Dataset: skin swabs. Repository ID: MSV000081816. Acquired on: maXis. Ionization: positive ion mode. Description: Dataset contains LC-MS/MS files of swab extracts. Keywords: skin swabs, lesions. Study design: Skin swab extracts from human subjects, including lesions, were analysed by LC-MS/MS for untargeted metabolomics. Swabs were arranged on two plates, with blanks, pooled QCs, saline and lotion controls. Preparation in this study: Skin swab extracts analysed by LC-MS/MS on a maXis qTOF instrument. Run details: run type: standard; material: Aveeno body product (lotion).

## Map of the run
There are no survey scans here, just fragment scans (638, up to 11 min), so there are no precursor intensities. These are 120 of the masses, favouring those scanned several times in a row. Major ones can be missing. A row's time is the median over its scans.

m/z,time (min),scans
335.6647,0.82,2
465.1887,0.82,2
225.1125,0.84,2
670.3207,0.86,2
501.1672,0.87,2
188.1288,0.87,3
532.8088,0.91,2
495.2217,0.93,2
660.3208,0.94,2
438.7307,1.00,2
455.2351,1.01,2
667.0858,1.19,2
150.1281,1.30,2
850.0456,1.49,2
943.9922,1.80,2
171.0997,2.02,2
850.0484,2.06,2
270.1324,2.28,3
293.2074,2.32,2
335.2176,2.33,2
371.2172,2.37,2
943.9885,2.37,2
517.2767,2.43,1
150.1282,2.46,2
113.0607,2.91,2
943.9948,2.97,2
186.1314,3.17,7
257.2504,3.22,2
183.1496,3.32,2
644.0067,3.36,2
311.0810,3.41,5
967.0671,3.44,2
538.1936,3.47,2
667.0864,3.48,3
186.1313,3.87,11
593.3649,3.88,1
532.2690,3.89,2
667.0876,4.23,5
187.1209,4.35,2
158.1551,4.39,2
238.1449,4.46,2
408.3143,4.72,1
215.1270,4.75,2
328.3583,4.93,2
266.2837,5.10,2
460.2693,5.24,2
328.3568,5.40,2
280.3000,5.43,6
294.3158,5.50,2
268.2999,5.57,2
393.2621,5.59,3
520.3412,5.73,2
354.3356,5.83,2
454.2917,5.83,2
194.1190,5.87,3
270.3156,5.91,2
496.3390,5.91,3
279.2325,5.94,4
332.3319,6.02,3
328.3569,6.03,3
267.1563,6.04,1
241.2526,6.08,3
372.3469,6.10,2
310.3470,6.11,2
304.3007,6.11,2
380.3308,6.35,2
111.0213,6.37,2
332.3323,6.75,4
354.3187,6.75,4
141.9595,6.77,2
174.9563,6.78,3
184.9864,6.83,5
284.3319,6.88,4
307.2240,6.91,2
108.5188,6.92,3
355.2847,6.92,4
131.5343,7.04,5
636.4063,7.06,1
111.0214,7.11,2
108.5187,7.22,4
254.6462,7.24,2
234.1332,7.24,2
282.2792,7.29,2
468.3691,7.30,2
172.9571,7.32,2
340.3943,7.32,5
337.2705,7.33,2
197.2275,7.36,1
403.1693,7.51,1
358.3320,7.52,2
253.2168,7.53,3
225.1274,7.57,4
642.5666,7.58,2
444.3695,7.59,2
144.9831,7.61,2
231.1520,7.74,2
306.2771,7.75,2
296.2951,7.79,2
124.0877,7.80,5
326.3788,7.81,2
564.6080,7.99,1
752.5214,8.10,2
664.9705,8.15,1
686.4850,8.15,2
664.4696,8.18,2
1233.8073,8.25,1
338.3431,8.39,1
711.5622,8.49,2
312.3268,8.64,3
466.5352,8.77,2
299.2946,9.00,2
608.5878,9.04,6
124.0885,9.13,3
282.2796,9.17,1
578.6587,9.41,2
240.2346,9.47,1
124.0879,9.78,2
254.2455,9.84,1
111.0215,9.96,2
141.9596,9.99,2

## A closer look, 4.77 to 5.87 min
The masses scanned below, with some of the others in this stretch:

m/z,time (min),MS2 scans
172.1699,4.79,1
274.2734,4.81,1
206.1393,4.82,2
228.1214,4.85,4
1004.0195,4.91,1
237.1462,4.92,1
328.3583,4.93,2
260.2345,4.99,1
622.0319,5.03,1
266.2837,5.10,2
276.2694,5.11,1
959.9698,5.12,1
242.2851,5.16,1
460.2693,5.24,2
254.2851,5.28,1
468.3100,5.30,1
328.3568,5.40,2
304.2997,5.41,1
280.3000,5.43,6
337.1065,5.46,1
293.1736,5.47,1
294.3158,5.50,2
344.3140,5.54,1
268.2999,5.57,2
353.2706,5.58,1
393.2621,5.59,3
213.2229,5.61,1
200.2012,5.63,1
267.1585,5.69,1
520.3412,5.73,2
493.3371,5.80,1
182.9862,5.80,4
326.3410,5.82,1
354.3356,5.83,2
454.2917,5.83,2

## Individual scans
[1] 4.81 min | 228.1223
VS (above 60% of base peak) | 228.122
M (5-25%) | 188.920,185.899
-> Best ion formula, uncertain: C9H19NNaO4+. This ion alone may not settle the call.

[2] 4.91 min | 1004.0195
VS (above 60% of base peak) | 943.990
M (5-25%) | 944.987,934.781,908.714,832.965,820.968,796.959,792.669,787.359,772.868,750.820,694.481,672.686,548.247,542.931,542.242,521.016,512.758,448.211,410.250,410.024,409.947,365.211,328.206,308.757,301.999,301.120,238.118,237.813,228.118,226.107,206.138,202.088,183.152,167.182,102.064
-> Mass differences fit C2H4O2 to 943.990. Low-mass fragments fit 102.064 C3H8N3O+. No formula scored well. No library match.

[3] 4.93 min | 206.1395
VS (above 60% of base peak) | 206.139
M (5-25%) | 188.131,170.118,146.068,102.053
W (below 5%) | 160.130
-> Ion C9H20NO4+, likely [M+H]+ of C9H19NO4; structure open.
Ranked candidates for C9H19NO4 [M+H]+: Dexpanthenol, CC(C)(CO)C(O)C(=O)NCCCO, p=0.12 | CC(O)C(NCCCCCO)C(=O)O (in silico), p=0.03 | CC(O)CC(C)NC(C(=O)O)C(C)O (in silico), p=0.03 | other, p=0.82
Fragment ions: 102.053 = C4H8NO2+ (C5H12O2 lost) | 170.118 = C9H16NO2+ (2 H2O lost) | 206.139 = C9H20NO4+ (precursor)

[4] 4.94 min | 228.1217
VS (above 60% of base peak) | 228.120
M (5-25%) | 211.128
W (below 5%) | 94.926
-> Best ion formula, uncertain: C9H19NNaO4+. This ion alone may not settle the call.

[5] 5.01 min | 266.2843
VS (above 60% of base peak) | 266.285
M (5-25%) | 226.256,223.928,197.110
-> Composition C18H36N+; not identified further. A better scan would help confirm this.

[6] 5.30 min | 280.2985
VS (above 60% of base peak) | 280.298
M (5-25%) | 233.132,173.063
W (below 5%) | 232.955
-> Best ion formula, uncertain: C19H38N+.

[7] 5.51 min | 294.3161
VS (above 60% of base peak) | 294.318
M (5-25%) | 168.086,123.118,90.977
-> Best ion formula, uncertain: C20H40N+.

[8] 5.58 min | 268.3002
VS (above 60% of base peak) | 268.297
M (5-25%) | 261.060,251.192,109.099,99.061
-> Best ion formula, uncertain: C18H38N+.

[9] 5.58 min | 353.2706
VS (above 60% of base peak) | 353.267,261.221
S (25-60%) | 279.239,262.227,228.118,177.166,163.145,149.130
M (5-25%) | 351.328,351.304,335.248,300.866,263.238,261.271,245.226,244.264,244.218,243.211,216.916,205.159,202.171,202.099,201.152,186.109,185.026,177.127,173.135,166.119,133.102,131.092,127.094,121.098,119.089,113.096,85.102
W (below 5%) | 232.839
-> Best ion formula, uncertain: C21H37O4+. The call may need more than this one scan.

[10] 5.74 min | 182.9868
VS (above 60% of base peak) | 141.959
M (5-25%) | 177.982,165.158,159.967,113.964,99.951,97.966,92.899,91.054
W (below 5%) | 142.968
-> Likely inorganic or metal-containing ion. A better scan would help confirm this.

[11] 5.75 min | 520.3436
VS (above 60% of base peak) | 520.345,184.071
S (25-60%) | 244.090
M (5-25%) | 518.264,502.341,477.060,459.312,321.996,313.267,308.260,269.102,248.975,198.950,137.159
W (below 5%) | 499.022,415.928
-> Tentatively the lipid LPC 18:2 (C26H50NO7P, [M+H]+). A better scan would help confirm this.
Fragment ions: 184.071 = C5H15NO4P+ | 308.260 = C19H34NO2+ | 520.345 = C26H51NO7P+ (precursor)

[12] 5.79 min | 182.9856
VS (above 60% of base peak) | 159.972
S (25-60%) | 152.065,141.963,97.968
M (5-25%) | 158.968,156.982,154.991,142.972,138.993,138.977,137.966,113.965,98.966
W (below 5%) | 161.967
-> Likely inorganic or metal-containing ion. A better scan would help confirm this.

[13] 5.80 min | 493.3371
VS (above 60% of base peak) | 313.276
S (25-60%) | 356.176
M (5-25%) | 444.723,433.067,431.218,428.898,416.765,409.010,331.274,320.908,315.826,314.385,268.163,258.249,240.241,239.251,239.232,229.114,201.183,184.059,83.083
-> Tentatively the lipid MGMG 16:0 (C25H48O9, [M+H]+). Some main peaks are unassigned, so the spectrum may be mixed.

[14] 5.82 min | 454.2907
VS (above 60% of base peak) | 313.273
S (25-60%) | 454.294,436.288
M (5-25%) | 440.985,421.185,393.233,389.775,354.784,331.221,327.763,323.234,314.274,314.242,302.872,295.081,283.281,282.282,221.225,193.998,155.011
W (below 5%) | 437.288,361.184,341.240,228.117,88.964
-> lysophosphatidylethanolamine; LPE 16:0; C21H44NO7P; [M+H]+. Branching and the place of the chain on the backbone are not determined.
Fragment ions: 221.225 = C16H29+ | 313.273 = C19H37O3+ (C2H8NO4P lost) | 323.234 = C16H36O4P+ (C5H9NO3 lost) | 454.294 = C21H45NO7P+ (precursor)

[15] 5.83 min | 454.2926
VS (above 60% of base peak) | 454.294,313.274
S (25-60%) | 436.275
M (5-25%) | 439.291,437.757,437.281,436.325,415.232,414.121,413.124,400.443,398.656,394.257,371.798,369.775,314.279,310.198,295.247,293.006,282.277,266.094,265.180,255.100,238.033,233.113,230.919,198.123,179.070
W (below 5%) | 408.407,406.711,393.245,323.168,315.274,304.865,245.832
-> Fragments are those of a lysophosphatidylethanolamine. Mass fits LPE 16:0, C21H44NO7P, as [M+H]+. Branching and the place of the chain on the backbone are not determined.
Fragment ions: 179.070 = C10H11O3+ | 255.100 = C9H20O6P+ (C12H25NO lost) | 282.277 = C18H36NO+ (C3H9O6P lost) | 313.274 = C19H37O3+ (C2H8NO4P lost) | 454.294 = C21H45NO7P+ (precursor)

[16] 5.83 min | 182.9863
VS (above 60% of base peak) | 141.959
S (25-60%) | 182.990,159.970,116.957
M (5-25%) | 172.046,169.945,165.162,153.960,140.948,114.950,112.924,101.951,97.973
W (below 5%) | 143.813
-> Likely iron adduct ion: FeC5H7N2O2+. A better scan would help confirm this.

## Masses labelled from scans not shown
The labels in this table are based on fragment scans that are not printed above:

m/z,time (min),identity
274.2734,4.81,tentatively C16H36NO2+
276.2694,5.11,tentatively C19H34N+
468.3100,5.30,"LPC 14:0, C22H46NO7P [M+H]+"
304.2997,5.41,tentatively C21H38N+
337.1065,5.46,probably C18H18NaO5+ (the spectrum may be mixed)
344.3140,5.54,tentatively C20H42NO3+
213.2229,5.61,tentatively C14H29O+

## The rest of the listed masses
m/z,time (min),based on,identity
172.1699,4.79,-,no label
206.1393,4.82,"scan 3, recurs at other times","probably C9H19NO4 [M+H]+ (perhaps background, or a peak's tail)"
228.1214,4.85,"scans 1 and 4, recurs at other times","tentatively C9H19NNaO4+ (perhaps background, or a peak's tail)"
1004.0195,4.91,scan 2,no label
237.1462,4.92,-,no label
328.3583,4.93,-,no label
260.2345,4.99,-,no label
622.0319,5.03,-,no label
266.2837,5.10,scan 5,probably C18H36N+
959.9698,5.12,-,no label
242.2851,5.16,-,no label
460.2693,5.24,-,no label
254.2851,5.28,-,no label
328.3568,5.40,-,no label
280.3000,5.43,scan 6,tentatively C19H38N+
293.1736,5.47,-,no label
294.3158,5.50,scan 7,tentatively C20H40N+
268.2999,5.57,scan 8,tentatively C18H38N+
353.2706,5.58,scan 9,tentatively C21H37O4+
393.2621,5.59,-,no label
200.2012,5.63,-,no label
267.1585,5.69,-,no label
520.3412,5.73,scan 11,"tentatively LPC 18:2, C26H50NO7P [M+H]+"
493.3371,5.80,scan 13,"tentatively MGMG 16:0, C25H48O9 [M+H]+ (the spectrum may be mixed)"
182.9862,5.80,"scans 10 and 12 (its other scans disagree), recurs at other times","probably an inorganic or metal-containing ion (perhaps background, or a peak's tail)"
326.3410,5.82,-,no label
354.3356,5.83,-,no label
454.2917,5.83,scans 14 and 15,"LPE 16:0, C21H44NO7P [M+H]+"